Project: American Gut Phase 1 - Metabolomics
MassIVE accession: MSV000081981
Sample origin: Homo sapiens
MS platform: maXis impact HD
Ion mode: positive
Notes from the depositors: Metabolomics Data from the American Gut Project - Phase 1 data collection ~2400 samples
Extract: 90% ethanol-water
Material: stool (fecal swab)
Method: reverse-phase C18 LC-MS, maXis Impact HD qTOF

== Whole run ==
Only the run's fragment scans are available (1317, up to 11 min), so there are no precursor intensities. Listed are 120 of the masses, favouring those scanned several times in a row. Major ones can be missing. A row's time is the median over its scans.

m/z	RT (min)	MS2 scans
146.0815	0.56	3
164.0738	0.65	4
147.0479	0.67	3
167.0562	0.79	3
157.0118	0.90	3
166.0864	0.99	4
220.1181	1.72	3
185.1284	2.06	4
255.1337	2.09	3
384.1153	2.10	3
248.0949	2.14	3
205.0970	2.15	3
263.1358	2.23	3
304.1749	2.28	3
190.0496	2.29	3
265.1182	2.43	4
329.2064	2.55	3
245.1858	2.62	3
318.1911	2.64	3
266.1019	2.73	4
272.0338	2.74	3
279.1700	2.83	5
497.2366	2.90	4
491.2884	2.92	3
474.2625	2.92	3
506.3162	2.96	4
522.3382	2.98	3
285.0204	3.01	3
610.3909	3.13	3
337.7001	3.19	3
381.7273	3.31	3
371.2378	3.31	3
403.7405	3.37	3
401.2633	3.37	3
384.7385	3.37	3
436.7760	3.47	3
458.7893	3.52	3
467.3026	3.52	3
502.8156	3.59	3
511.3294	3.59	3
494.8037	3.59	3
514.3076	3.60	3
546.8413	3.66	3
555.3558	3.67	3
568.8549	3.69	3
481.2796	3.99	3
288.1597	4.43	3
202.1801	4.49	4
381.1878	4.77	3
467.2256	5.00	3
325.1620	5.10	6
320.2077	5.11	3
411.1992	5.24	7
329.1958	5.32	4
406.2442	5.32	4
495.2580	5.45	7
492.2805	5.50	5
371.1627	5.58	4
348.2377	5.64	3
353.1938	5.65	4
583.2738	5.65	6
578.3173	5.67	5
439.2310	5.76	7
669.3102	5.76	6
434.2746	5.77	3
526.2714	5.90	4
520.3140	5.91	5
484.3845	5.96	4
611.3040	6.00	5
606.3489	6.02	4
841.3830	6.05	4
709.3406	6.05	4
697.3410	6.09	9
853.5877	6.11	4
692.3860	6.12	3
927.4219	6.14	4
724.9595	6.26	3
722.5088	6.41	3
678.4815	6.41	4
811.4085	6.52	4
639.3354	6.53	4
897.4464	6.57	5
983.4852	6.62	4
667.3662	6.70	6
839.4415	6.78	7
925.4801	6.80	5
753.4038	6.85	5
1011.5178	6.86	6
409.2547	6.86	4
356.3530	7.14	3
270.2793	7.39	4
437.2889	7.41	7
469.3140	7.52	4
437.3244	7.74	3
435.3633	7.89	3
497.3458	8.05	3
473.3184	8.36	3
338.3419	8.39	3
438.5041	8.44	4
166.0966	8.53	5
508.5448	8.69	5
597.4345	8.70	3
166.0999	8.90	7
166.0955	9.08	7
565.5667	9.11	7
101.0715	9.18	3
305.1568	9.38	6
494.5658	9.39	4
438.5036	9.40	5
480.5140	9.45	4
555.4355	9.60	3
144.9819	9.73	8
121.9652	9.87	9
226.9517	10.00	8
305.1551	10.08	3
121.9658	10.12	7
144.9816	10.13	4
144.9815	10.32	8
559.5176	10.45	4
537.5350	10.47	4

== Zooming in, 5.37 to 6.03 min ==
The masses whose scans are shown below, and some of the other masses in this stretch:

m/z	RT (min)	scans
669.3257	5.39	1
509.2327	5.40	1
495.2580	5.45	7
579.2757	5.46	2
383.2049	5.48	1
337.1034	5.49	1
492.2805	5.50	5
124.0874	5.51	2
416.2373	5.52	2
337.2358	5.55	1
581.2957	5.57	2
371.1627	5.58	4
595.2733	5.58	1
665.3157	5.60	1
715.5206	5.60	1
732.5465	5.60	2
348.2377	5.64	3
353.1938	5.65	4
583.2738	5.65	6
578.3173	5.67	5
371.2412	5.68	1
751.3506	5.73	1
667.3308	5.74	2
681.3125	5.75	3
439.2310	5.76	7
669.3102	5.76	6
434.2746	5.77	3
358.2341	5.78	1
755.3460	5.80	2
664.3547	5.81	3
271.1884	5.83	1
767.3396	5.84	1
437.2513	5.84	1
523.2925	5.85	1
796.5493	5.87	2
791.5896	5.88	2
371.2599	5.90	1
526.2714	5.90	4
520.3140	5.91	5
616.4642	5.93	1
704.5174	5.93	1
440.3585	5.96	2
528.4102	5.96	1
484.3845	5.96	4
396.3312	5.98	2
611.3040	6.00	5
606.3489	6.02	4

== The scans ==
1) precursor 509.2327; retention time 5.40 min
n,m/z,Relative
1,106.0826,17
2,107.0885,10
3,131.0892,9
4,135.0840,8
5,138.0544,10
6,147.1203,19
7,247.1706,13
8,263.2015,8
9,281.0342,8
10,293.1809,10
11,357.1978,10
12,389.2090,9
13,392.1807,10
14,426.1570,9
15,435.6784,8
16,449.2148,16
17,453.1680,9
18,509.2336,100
Tentative composition C24H38NaO10+. A better scan would help confirm this.

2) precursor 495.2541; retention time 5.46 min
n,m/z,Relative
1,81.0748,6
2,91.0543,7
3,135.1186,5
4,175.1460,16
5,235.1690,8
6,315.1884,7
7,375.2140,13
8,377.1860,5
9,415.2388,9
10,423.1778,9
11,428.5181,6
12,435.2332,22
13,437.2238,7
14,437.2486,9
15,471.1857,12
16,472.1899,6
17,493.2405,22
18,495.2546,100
Tentative composition C24H40NaO9+. A better scan would help confirm this.

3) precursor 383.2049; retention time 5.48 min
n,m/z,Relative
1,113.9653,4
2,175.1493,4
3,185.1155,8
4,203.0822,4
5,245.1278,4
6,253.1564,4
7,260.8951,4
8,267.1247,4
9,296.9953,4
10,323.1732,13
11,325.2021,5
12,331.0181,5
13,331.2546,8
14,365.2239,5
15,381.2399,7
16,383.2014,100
Tentative composition C18H32NaO7+. A better scan would help confirm this.

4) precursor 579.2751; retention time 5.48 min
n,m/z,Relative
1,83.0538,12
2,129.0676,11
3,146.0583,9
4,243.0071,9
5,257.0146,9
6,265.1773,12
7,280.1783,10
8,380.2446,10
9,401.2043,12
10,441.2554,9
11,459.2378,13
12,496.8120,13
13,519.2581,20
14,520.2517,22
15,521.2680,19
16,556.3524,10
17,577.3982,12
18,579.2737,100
Tentative composition C28H44NaO11+. A better scan would help confirm this.

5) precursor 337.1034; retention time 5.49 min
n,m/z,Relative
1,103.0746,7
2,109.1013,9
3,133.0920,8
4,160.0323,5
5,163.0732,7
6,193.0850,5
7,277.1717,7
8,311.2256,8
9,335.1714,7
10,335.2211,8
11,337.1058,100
Tentative composition C18H18NaO5+. A better scan would help confirm this.

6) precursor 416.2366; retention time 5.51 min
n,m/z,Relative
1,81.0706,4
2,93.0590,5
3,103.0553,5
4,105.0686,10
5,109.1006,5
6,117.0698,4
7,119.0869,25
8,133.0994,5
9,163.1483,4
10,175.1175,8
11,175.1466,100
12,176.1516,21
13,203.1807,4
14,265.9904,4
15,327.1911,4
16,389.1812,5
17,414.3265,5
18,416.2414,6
Tentative composition C23H34N3O2S+. A better scan would help confirm this.

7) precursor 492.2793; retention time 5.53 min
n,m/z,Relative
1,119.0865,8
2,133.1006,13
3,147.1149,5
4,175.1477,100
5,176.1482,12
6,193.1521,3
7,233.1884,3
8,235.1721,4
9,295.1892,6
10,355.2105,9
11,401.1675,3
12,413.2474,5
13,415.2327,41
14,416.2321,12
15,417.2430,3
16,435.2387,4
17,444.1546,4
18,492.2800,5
C23H42NO10+; most likely C23H38O10 as [M+NH4]+. No structure assigned. A better scan would help confirm this. (p = 0.87).
Peak assignments:
- 492.2800 C23H42NO10+ (precursor)
- 415.2327 C21H35O8+
- 355.2105 C19H31O6+
- 295.1892 C17H27O4+
- 175.1477 C13H19+
- 133.1006 C10H13+

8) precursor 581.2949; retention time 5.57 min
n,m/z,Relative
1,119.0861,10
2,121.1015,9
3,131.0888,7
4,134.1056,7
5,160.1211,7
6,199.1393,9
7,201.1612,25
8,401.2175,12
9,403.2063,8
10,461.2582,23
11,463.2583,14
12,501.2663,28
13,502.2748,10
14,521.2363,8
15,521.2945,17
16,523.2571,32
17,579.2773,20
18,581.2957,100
Tentative composition C28H46NaO11+. A better scan would help confirm this.

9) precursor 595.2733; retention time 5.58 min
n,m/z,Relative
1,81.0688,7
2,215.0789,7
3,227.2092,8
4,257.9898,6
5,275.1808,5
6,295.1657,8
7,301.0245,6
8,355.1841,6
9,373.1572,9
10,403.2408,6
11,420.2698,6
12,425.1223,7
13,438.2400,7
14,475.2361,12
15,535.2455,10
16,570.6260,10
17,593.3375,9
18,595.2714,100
Tentative composition C28H44NaO12+. A better scan would help confirm this.

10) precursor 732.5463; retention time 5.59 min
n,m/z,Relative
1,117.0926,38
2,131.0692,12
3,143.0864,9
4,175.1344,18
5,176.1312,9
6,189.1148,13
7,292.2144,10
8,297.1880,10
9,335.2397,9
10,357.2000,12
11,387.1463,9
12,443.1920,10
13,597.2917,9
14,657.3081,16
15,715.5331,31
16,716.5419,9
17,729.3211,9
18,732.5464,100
Tentative composition C36H78NO13+. A better scan would help confirm this.

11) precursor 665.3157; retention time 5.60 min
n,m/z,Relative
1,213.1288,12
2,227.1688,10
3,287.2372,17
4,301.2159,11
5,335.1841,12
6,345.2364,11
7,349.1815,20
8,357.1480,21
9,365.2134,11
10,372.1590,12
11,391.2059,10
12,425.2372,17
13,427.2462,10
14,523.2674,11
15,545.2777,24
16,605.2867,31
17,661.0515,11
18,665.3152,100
Tentative composition C32H50NaO13+. A better scan would help confirm this.

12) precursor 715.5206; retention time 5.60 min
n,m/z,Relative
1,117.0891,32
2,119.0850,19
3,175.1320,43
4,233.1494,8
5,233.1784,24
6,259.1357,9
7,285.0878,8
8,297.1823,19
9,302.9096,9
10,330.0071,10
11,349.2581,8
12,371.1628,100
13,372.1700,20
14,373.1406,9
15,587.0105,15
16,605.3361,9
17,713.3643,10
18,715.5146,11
The ion is C36H75O13+. A better scan would help confirm this.

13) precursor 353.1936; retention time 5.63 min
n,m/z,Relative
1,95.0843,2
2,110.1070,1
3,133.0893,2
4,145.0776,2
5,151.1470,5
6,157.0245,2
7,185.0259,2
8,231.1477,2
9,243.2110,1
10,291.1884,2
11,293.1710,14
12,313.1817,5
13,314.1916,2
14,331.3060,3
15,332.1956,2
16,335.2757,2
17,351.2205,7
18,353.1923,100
Tentative composition C17H30NaO6+.

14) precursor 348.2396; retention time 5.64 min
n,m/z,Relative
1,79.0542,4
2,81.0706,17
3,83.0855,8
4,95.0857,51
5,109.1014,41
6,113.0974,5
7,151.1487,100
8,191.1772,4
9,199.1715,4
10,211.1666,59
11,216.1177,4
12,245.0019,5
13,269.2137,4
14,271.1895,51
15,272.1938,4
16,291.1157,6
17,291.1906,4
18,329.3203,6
C17H34NO6+; most likely C17H30O6 as [M+NH4]+. No structure assigned. (p = 0.97). Class: Carboxylic acids and derivatives.
Candidates for C17H30O6 [M+NH4]+, with the chance of each:
- (3,7-diacetyloxy-2,8-dimethylnonan-5-yl) acetate, CC(=O)OC(CC(OC(C)=O)C(C)C)CC(OC(C)=O)C(C)C, p=0.13
- CCCCCCCCC(OC(C)=O)C(COC(C)=O)OC(C)=O (in silico), p=0.11
- something else, p=0.76
Peak assignments:
- 271.1895 C15H27O4+
- 151.1487 C11H19+
- 109.1014 C8H13+
- 95.0857 C7H11+
- 83.0855 C6H11+
- 81.0706 C6H9+

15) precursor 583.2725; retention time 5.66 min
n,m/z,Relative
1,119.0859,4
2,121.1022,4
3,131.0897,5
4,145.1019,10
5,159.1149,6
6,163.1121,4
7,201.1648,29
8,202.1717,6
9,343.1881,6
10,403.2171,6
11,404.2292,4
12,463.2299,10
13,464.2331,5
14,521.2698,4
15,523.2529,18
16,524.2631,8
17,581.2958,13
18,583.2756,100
C27H44NaO12+; most likely C27H44O12 as [M+Na]+. No structure assigned. (p = 0.71).
Peak assignments:
- 583.2756 C27H44NaO12+ (precursor)
- 524.2631 C27H40O10+•
- 521.2698 C26H42NaO9+
- 403.2171 C16H35O11+
- 343.1881 C19H28NaO4+
- 202.1717 C15H22+•
- 163.1121 C11H15O+
- 145.1019 C11H13+
- 119.0859 C9H11+

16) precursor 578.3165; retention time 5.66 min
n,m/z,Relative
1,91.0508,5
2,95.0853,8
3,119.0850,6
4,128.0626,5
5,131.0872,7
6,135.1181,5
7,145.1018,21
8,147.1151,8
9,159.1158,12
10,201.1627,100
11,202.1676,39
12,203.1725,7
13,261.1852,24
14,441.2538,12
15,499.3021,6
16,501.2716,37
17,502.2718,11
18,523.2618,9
Comes out with scan 15, and the two masses fit one molecule, C27H44O12, as [M+Na]+ there and [M+NH4]+ here. That would make the ion C27H48NO12+.
Peak assignments:
- 261.1852 C17H25O2+
- 201.1627 C15H21+
- 159.1158 C12H15+
- 145.1018 C11H13+
- 119.0850 C9H11+
- 95.0853 C7H11+

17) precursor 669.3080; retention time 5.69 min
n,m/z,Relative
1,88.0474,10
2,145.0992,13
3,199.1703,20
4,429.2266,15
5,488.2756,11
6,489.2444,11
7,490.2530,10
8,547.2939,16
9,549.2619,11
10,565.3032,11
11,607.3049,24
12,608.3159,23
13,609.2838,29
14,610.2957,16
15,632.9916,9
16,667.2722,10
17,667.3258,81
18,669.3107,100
Tentative composition C31H50NaO14+. A better scan would help confirm this. (p = 0.82).
Peak assignments:
- 669.3107 C31H50NaO14+ (precursor)
- 609.2838 C29H46NaO12+
- 608.3159 C30H49NaO11+•
- 607.3049 C30H48NaO11+
- 565.3032 C30H45O10+
- 547.2939 C23H47O14+
- 490.2530 C25H39NaO8+•
- 489.2444 C25H38NaO8+
- 429.2266 C23H34NaO6+

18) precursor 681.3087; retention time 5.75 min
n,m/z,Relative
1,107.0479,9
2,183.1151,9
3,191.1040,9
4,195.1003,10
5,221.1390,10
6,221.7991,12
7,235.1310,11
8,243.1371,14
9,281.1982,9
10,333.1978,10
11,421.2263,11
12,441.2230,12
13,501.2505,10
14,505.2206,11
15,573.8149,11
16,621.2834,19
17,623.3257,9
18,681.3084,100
Tentative composition C32H50NaO14+. A better scan would help confirm this.

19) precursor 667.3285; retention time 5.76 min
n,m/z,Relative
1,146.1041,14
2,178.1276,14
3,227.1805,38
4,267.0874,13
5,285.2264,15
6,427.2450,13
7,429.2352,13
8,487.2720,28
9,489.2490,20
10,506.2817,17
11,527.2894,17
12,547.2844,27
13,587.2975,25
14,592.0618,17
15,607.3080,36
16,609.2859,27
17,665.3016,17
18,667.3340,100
Mass differences fit C2H4O2 to 607.3080. No formula scored well. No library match.

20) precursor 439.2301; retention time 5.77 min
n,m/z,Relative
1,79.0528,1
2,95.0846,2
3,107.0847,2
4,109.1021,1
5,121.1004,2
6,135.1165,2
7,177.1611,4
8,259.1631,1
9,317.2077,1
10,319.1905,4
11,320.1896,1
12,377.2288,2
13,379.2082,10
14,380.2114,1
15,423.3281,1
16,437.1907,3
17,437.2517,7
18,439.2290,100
C21H36NaO8+; most likely C21H36O8 as [M+Na]+. No structure assigned. (p = 0.97). Class: Carboxylic acids and derivatives.
Peak assignments:
- 439.2290 C21H36NaO8+ (precursor)
- 379.2082 C19H32NaO6+
- 377.2288 C20H34NaO5+
- 319.1905 C19H27O4+
- 317.2077 C18H30NaO3+
- 135.1165 C10H15+
- 121.1004 C9H13+
- 107.0847 C8H11+
- 95.0846 C7H11+

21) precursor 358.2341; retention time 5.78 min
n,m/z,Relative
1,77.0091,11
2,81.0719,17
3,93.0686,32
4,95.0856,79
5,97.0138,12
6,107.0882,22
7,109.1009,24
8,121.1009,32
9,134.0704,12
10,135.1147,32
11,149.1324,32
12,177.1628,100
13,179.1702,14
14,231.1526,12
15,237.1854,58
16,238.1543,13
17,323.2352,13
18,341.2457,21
Fragments with one fitting formula: 149.1324 C11H17+, 134.0704 C7H8N3+, 121.1009 C9H13+, 109.1009 C8H13+, 95.0856 C7H11+. Candidate ion formulas, none certain: C17H32N3O5+, score 0.12. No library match.

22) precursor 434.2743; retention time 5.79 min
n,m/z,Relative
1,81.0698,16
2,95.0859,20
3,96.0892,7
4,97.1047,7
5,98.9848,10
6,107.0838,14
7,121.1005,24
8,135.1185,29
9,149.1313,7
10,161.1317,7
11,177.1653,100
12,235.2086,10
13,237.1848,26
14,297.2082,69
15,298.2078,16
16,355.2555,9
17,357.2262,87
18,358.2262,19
Comes out with scan 20, and the two masses fit one molecule, C21H36O8, as [M+Na]+ there and [M+NH4]+ here. So this ion is probably C21H40NO8+.
Peak assignments:
- 357.2262 C19H33O6+
- 297.2082 C20H27NO+•
- 237.1848 C15H25O2+
- 161.1317 C12H17+
- 149.1313 C11H17+
- 121.1005 C9H13+
- 95.0859 C7H11+
- 81.0698 C6H9+

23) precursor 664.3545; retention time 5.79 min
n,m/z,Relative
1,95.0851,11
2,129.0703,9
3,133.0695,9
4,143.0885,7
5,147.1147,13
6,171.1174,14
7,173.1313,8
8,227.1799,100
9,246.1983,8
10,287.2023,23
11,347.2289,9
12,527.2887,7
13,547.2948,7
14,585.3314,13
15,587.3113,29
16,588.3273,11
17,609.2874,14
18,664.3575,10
Tentative composition C31H54NO14+. This ion alone may not settle the call. (p = 0.72).
Peak assignments:
- 664.3575 C31H54NO14+ (precursor)
- 547.2948 C23H47O14+
- 227.1799 C17H23+
- 173.1313 C13H17+
- 171.1174 C13H15+
- 129.0703 C10H9+
- 95.0851 C7H11+

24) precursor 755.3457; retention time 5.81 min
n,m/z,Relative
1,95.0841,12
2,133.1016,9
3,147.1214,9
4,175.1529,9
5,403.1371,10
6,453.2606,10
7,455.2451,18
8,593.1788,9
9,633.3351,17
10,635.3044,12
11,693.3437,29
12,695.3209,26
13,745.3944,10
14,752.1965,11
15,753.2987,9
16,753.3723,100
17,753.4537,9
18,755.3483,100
Mass differences fit C2H4O2 to 695.3209. Fragments with one fitting formula: 133.1016 C10H13+. No formula scored well. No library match.

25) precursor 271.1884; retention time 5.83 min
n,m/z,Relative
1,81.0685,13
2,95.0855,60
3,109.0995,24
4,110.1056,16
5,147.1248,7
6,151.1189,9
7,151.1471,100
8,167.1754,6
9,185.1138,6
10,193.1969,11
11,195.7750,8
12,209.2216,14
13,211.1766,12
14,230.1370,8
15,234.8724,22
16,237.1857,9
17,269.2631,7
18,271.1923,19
Tentative composition C15H27O4+. A better scan would help confirm this. (p = 0.88).
Peak assignments:
- 271.1923 C15H27O4+ (precursor)
- 151.1471 C11H19+
- 95.0855 C7H11+

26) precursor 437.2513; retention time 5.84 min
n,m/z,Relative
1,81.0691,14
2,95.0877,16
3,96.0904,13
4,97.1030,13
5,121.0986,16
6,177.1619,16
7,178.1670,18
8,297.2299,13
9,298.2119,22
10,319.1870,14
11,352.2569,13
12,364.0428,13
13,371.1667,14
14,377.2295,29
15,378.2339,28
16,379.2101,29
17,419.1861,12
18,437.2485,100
Tentative composition C22H38NaO7+.

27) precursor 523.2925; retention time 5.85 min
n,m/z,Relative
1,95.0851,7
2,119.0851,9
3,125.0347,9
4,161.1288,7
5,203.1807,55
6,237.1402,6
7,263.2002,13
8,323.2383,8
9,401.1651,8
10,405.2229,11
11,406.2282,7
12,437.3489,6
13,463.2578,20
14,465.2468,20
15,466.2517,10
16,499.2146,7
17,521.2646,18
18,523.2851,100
Fragments with one fitting formula: 119.0851 C9H11+, 95.0851 C7H11+. No formula scored well. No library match.

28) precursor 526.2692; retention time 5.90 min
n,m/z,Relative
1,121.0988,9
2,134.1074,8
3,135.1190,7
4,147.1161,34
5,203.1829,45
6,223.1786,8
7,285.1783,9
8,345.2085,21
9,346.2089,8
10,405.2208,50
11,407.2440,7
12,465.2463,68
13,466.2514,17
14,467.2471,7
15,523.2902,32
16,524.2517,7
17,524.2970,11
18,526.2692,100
Fragments with one fitting formula: 147.1161 C11H15+. No formula scored well. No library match.

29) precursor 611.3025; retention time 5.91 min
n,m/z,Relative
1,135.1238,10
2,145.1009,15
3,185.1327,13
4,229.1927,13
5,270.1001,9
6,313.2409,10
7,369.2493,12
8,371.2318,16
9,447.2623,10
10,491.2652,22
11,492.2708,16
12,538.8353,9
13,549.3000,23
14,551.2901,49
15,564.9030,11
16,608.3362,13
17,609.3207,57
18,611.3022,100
Tentative composition C29H48NaO12+. A better scan would help confirm this.

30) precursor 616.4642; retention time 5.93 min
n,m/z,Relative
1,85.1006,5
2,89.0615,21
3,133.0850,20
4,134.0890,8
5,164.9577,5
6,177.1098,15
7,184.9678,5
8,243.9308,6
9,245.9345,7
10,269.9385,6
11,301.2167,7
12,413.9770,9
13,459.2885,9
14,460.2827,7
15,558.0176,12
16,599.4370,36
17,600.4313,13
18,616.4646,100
Tentative composition C30H66NO11+.

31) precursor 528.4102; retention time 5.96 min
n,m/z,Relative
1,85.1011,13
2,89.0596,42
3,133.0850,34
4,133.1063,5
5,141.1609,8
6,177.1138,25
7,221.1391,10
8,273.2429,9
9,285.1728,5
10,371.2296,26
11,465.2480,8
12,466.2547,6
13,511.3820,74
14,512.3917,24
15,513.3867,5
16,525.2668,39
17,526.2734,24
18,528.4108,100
The ion is C26H58NO9+. (p = 1.00). Class: Organooxygen compounds.
Peak assignments:
- 528.4108 C26H58NO9+ (precursor)
- 511.3820 C26H55O9+
- 273.2429 C16H33O3+
- 221.1391 C10H21O5+
- 177.1138 C11H15NO+•
- 133.0850 C6H13O3+
- 89.0596 C4H9O2+
- 85.1011 C6H13+

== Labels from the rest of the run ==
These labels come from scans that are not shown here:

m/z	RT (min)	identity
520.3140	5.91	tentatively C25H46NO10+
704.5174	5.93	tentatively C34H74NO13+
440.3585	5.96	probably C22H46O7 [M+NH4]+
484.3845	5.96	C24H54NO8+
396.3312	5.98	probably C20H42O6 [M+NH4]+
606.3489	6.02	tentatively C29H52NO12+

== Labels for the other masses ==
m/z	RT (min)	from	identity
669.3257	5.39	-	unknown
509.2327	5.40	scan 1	tentatively C24H38NaO10+
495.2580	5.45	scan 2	tentatively C24H40NaO9+
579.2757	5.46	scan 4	tentatively C28H44NaO11+
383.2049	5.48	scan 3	tentatively C18H32NaO7+
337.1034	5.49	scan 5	tentatively C18H18NaO5+
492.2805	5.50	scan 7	probably C23H38O10 [M+NH4]+
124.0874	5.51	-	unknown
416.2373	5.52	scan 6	tentatively C23H34N3O2S+
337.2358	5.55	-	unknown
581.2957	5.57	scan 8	tentatively C28H46NaO11+
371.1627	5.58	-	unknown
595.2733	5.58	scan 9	tentatively C28H44NaO12+
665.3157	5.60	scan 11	tentatively C32H50NaO13+
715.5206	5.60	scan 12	probably C36H75O13+
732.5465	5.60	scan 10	tentatively C36H78NO13+
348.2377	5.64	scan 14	probably C17H30O6 [M+NH4]+
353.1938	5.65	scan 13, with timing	probably [M+Na]+ of the molecule that gives 348.2377 (C17H30O6)
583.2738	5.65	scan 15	probably C27H44O12 [M+Na]+
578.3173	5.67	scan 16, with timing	probably [M+NH4]+ of the molecule that gives 583.2738 (C27H44O12)
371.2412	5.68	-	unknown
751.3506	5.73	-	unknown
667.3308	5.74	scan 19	unknown
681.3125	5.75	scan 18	tentatively C32H50NaO14+
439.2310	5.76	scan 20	probably C21H36O8 [M+Na]+
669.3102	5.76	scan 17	tentatively C31H50NaO14+
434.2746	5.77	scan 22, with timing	probably [M+NH4]+ of the molecule that gives 439.2310 (C21H36O8)
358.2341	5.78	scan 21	unknown
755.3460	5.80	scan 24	unknown
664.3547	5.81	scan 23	tentatively C31H54NO14+
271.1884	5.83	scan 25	tentatively C15H27O4+
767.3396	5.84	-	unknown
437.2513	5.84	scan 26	tentatively C22H38NaO7+
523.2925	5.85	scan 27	unknown
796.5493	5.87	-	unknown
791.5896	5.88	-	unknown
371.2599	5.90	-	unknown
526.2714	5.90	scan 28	unknown
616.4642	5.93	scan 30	tentatively C30H66NO11+
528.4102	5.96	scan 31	C26H58NO9+
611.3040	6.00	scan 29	tentatively C29H48NaO12+

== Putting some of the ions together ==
- At 5.64 min, 2 masses probably come from one molecule, C17H30O6: 348.2377 [M+NH4]+ and 353.1938 [M+Na]+.
- At 5.65 min, 2 masses probably come from one molecule, C27H44O12: 583.2738 [M+Na]+ and 578.3173 [M+NH4]+.
- At 5.76 min, 2 masses probably come from one molecule, C21H36O8: 439.2310 [M+Na]+ and 434.2746 [M+NH4]+.